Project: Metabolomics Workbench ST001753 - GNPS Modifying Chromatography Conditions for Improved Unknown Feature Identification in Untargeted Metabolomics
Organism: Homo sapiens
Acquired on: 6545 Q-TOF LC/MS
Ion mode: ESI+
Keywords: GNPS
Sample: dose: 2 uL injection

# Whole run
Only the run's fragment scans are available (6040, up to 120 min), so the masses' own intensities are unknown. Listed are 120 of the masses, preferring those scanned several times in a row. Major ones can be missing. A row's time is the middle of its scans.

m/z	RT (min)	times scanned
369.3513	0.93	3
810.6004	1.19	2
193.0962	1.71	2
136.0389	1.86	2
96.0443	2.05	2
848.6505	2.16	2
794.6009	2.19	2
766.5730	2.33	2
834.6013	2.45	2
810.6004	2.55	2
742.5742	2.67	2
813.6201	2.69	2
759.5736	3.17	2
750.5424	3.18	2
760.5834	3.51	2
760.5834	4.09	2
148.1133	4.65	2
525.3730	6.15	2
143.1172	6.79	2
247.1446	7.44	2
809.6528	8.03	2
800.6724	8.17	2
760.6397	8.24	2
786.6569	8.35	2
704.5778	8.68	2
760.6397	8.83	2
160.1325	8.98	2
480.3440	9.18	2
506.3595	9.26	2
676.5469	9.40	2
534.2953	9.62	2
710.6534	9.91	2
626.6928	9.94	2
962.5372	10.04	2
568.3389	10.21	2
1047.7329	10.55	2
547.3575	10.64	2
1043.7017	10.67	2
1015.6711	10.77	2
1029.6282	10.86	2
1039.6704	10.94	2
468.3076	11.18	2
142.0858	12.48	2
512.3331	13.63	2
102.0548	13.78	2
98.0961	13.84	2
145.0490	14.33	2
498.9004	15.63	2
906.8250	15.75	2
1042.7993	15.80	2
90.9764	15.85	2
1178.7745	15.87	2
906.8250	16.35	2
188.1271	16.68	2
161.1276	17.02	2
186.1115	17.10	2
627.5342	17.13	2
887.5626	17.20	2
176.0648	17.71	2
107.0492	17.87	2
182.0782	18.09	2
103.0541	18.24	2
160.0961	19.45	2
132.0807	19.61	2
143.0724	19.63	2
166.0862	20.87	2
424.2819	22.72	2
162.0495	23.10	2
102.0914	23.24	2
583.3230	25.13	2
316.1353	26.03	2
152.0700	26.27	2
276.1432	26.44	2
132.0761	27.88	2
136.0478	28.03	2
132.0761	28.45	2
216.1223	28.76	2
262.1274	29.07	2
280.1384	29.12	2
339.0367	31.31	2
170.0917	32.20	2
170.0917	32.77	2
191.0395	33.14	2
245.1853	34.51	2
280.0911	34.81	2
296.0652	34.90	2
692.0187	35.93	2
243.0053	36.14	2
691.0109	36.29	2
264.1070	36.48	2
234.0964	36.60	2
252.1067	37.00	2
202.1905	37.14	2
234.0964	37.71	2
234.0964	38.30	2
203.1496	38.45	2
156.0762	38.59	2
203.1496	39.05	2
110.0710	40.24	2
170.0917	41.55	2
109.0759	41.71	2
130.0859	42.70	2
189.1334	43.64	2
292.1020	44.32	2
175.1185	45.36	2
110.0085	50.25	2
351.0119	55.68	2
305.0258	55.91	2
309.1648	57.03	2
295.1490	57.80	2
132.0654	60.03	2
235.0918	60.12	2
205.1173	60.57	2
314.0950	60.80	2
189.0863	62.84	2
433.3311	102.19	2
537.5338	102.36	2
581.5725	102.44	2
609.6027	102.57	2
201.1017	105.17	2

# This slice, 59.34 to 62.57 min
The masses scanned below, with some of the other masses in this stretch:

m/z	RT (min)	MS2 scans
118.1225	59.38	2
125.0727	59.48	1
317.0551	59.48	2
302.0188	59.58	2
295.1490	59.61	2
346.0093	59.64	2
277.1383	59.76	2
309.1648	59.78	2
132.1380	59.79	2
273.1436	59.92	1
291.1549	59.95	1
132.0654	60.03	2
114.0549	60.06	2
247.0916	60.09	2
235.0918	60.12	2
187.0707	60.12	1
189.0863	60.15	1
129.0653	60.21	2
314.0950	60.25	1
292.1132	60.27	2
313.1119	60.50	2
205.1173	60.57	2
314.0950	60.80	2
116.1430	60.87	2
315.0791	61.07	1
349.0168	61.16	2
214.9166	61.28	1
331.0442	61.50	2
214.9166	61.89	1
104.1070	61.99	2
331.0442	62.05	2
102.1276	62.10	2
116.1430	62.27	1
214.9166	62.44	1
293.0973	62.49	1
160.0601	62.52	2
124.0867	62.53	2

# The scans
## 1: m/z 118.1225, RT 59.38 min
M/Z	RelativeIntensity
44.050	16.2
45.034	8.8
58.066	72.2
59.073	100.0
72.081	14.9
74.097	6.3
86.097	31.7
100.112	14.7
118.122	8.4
Likely N,N-Diethylethanolamine, CCN(CC)CCO (C6H15NO, [M+H]+). Estimated probability 0.79. Class: Organonitrogen compounds.
Peaks:
  118.122: precursor
  100.112: C6H14N+ (loss of H2O)
  86.097: C5H12N+ (loss of CH4O)
  74.097: C4H12N+ (loss of C2H4O)
  72.081: C4H10N+ (loss of C2H6O)
  58.066: C3H8N+ (loss of C3H8O)
  45.034: C2H5O+ (loss of C4H11N)
  44.050: C2H6N+ (loss of C4H10O)
Structure candidates for C6H15NO [M+H]+, most likely first:
  0.79 N,N-Diethylethanolamine, CCN(CC)CCO
  0.21 none of these

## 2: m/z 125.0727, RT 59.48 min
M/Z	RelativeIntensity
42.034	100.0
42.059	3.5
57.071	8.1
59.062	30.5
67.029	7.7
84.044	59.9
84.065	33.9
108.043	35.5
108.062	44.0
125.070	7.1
By mass alone: 84.044 C4H6NO+, 67.029 C3H3N2+, 42.034 C2H4N+. Often a marker: 84.044 (glutamate or glutamine fragment); isomers are possible. Formula: undetermined. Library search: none.

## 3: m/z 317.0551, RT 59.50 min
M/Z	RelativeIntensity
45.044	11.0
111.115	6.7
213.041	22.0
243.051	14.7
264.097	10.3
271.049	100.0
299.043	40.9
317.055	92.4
Mass differences fit H2O to 299.043, CH2O2 to 271.049. Tentative formulas, best first: C10H13N4O6S+, score 0.28. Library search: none.

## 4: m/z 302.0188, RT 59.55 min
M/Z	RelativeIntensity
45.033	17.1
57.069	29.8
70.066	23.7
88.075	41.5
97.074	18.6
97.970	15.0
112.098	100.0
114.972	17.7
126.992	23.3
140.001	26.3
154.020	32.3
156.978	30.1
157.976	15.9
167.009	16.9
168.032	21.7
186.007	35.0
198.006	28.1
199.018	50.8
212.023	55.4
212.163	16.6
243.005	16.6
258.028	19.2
By mass alone: 88.075 C4H10NO+, 57.069 C4H9+, 45.033 C2H5O+. Formula: undetermined. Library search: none.

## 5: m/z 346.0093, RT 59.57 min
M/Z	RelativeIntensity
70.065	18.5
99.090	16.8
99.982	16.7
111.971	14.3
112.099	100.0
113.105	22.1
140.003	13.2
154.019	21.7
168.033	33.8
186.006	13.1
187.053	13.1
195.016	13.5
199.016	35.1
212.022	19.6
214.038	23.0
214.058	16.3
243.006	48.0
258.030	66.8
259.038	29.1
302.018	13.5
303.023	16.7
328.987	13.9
By mass alone: 99.090 C5H11N2+, 70.065 C4H8N+. Often a marker: 70.065 (proline immonium); isomers are possible. Formula: undetermined. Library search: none.

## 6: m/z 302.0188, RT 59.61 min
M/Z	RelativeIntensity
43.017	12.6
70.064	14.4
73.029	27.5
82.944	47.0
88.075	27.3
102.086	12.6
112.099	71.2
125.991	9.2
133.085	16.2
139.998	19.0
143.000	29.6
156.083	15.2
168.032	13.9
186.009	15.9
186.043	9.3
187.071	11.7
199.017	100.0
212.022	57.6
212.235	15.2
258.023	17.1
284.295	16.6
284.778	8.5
By mass alone: 88.075 C4H10NO+, 73.029 C3H5O2+, 70.064 C4H8N+, 43.017 C2H3O+. Formula: undetermined. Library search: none.

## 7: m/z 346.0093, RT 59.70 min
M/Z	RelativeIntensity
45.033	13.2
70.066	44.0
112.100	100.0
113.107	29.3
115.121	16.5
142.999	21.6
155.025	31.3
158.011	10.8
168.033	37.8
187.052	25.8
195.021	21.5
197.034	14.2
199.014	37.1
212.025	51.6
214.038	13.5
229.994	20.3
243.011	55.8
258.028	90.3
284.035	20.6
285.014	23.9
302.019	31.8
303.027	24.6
Mass differences fit CO2 to 302.019. By mass alone: 113.107 C6H13N2+, 70.066 C4H8N+, 45.033 C2H5O+. Often a marker: 70.066 (proline immonium); isomers are possible. Formula: undetermined. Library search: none.

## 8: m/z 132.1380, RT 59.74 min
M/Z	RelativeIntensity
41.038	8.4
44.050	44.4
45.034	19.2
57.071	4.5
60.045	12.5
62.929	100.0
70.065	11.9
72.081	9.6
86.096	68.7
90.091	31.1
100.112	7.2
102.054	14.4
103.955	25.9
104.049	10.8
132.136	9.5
Ion formula C7H18NO+; adduct and structure open. Estimated probability 0.99. Class: Organonitrogen compounds.
Peaks:
  100.112: C6H14N+ (loss of CH4O)
  90.091: C4H12NO+ (loss of C3H6)
  86.096: C5H12N+ (loss of C2H6O)
  72.081: C4H10N+ (loss of C3H8O)
  70.065: C4H8N+
  60.045: C2H6NO+ (loss of C5H12)
  45.034: C2H5O+ (loss of C5H13N)
  44.050: C2H6N+ (loss of C5H12O)
  41.038: C3H5+

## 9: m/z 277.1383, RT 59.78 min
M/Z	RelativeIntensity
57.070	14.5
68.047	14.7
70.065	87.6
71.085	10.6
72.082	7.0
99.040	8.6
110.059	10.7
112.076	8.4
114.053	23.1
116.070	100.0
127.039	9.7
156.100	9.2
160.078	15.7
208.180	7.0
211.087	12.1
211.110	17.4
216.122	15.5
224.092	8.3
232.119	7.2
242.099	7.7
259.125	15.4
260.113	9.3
Ion C11H21N2O6+, likely [M+H]+ of C11H20N2O6; structure open. Estimated probability 0.78. Class: Carboxylic acids and derivatives.
Peaks:
  260.113: C11H18NO6+ (loss of NH3)
  224.092: C11H14NO4+ (loss of 2 H2O + NH3)
  216.122: C10H18NO4+ (loss of CH3NO2)
  127.039: C6H7O3+
  116.070: C5H10NO2+
  112.076: C6H10NO+
  110.059: C6H8NO+
  71.085: C5H11+
  70.065: C4H8N+
  57.070: C4H9+

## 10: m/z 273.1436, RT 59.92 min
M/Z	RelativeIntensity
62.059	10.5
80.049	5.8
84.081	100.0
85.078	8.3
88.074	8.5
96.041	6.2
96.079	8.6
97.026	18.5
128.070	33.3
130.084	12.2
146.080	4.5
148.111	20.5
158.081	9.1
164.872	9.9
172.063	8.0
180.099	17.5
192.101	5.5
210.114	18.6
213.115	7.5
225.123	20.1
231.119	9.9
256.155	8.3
Ion formula probably C12H21N2O5+. Estimated probability 0.57. Class: Carboxylic acids and derivatives.
Peaks:
  225.123: C11H17N2O3+ (loss of CH4O2)
  192.101: C11H14NO2+
  158.081: C7H12NO3+
  148.111: C10H14N+
  146.080: C6H12NO3+
  128.070: C6H10NO2+
  84.081: C5H10N+
  80.049: C5H6N+
  62.059: C2H8NO+

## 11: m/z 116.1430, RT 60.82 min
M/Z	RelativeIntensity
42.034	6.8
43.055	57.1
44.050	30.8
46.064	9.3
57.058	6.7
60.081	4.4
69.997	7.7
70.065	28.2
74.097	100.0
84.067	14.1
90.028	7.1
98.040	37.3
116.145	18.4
Ion C7H18N+, likely [M+H]+ of C7H17N; structure open.

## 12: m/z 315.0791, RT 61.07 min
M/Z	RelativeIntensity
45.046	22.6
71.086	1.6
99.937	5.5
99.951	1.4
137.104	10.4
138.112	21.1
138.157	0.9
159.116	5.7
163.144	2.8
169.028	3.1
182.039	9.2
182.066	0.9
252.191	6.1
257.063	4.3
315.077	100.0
Ion formula C10H16N2NaO8+; adduct and structure open. A better scan would help confirm this.

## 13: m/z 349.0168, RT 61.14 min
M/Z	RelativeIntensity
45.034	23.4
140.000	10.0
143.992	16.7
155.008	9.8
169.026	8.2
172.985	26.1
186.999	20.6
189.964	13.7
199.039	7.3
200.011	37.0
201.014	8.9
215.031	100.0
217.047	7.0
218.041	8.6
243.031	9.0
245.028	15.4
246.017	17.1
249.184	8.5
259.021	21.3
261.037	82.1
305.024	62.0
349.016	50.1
Mass differences fit C6H8O6 to 172.985. By mass alone: 45.034 C2H5O+. Formula: undetermined. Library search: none.

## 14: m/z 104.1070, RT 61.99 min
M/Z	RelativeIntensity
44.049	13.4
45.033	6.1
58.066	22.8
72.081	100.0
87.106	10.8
Ion formula C5H14NO+; adduct and structure open. Estimated probability 0.92. Class: Organonitrogen compounds.
Peaks:
  72.081: C4H10N+ (loss of CH4O)
  58.066: C3H8N+ (loss of C2H6O)
  45.033: C2H5O+ (loss of C3H9N)
  44.049: C2H6N+ (loss of C3H8O)

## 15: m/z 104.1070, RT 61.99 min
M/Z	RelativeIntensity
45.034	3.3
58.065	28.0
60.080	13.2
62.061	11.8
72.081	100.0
Ion formula C5H14NO+; adduct and structure open. Estimated probability 0.92. Class: Organonitrogen compounds.
Peaks:
  72.081: C4H10N+ (loss of CH4O)
  62.061: C2H8NO+ (loss of C3H6)
  60.080: C3H10N+ (loss of C2H4O)
  58.065: C3H8N+ (loss of C2H6O)

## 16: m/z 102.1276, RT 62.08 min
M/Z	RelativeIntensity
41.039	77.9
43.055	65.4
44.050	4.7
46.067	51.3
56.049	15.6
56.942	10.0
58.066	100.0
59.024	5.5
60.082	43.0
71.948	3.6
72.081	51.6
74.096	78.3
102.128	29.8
Ion formula C6H16N+; adduct and structure open. Estimated probability 0.99. Class: Organonitrogen compounds.
Peaks:
  102.128: precursor
  74.096: C4H12N+ (loss of C2H4)
  72.081: C4H10N+ (loss of C2H6)
  60.082: C3H10N+ (loss of C3H6)
  58.066: C3H8N+ (loss of C3H8)
  44.050: C2H6N+ (loss of C4H10)
  43.055: C3H7+ (loss of C3H9N)
  41.039: C3H5+

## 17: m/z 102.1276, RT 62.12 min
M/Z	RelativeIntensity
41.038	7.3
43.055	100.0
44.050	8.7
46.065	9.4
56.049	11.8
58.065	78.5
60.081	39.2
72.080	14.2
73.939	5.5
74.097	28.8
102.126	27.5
Ion formula C6H16N+; adduct and structure open. Estimated probability 0.99. Class: Organonitrogen compounds.
Peaks:
  102.126: precursor
  74.097: C4H12N+ (loss of C2H4)
  72.080: C4H10N+ (loss of C2H6)
  60.081: C3H10N+ (loss of C3H6)
  58.065: C3H8N+ (loss of C3H8)
  46.065: C2H8N+ (loss of C4H8)
  44.050: C2H6N+ (loss of C4H10)
  43.055: C3H7+ (loss of C3H9N)
  41.038: C3H5+

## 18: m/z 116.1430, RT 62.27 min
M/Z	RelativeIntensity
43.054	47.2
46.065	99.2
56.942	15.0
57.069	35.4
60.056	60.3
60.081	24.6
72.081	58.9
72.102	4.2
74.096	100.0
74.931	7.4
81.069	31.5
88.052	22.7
Ion C7H18N+, likely [M+H]+ of C7H17N; structure open. Estimated probability 0.97. Class: Organonitrogen compounds.
Peaks:
  74.096: C4H12N+ (loss of C3H6)
  72.081: C4H10N+ (loss of C3H8)
  60.081: C3H10N+ (loss of C4H8)
  57.069: C4H9+ (loss of C3H9N)
  46.065: C2H8N+ (loss of C5H10)
  43.054: C3H7+ (loss of C4H11N)
Structure candidates for C7H17N [M+H]+, most likely first:
  0.36 Tuaminoheptane, CCCCCC(C)N
  0.07 N,2,2-trimethylbutan-1-amine, CCC(C)(C)CNC
  0.05 2-ethyl-3-methylbutan-1-amine, CCC(CN)C(C)C
  0.52 none of these

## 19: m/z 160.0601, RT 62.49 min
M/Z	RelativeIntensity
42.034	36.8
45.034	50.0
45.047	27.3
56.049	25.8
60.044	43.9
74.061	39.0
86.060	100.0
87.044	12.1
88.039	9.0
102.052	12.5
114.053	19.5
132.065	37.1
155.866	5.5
Ion formula C6H10NO4+; adduct and structure open. Estimated probability 0.99. Class: Carboxylic acids and derivatives.
Peaks:
  132.065: C5H10NO3+ (loss of CO)
  88.039: C3H6NO2+ (loss of C3H4O2)
  87.044: C4H7O2+ (loss of C2H3NO2)
  86.060: C4H8NO+ (loss of C2H2O3)
  74.061: C3H8NO+ (loss of C3H2O3)
  60.044: C2H6NO+
  56.049: C3H6N+
  45.034: C2H5O+
  42.034: C2H4N+

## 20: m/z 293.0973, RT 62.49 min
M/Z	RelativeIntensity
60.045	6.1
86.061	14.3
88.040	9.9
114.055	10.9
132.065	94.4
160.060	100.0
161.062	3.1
Putatively EDTA (C10H16N2O8, [M+H]+): O=C(O)CN(CCN(CC(=O)O)CC(=O)O)CC(=O)O. Compound class: Carboxylic acids and derivatives.
Peaks:
  160.060: C6H10NO4+
  132.065: C5H10NO3+
  114.055: C5H8NO2+
  88.040: C3H6NO2+
  86.061: C4H8NO+
  60.045: C2H6NO+

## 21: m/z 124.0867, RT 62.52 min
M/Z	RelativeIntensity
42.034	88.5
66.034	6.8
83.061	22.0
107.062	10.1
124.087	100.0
Ion formula C6H10N3+; adduct and structure open. Estimated probability 1.00.
Peaks:
  124.087: precursor
  83.061: C4H7N2+ (loss of C2H3N)
  66.034: C4H4N+ (loss of C2H6N2)
  42.034: C2H4N+ (loss of C4H6N2)

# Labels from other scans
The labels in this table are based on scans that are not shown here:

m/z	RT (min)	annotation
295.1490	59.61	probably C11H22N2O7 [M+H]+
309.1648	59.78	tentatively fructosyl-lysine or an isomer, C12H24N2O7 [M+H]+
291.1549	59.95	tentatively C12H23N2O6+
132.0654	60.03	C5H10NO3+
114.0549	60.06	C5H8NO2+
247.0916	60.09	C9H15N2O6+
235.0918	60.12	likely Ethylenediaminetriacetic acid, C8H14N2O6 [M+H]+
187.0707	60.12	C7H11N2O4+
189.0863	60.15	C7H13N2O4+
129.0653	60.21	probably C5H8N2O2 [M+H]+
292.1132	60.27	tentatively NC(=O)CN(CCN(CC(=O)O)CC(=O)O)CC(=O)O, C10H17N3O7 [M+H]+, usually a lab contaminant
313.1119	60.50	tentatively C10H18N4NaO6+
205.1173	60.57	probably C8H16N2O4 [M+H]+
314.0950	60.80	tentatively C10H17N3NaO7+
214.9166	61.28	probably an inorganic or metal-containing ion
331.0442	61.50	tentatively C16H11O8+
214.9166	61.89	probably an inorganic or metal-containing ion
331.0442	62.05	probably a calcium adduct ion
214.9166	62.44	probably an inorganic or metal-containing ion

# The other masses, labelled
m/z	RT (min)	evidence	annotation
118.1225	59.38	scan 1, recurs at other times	likely N,N-Diethylethanolamine, C6H15NO [M+H]+, usually a lab contaminant (perhaps background, or a peak's tail)
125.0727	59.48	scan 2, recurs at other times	unknown (perhaps background, or a peak's tail)
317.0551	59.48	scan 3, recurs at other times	unknown (perhaps background, or a peak's tail)
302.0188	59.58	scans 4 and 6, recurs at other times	unknown (perhaps background, or a peak's tail)
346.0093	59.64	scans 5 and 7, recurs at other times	unknown (perhaps background, or a peak's tail)
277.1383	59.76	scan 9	probably C11H20N2O6 [M+H]+
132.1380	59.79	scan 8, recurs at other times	C7H18NO+ (perhaps background, or a peak's tail)
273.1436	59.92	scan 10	tentatively C12H21N2O5+
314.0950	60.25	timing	probably [M+Na]+ of the molecule that gives 292.1132 (tentatively NC(=O)CN(CCN(CC(=O)O)CC(=O)O)CC(=O)O), usually a lab contaminant
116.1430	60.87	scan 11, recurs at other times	probably C7H17N [M+H]+ (perhaps background, or a peak's tail)
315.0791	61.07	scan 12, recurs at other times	probably C10H16N2NaO8+ (perhaps background, or a peak's tail)
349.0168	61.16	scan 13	unknown
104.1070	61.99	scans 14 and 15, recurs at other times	C5H14NO+ (perhaps background, or a peak's tail)
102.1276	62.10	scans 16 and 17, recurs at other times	C6H16N+ (perhaps background, or a peak's tail)
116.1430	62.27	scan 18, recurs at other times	probably C7H17N [M+H]+ (perhaps background, or a peak's tail)
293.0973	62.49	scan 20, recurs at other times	putatively EDTA, C10H16N2O8 [M+H]+, usually a lab contaminant (perhaps background, or a peak's tail)
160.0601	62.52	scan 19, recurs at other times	C6H10NO4+ (perhaps background, or a peak's tail)
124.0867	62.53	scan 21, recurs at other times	C6H10N3+ (perhaps background, or a peak's tail)

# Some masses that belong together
- At 60.27 min, 2 masses probably come from one molecule, tentatively NC(=O)CN(CCN(CC(=O)O)CC(=O)O)CC(=O)O (C10H17N3O7), usually a lab contaminant: 292.1132 [M+H]+ and 314.0950 [M+Na]+.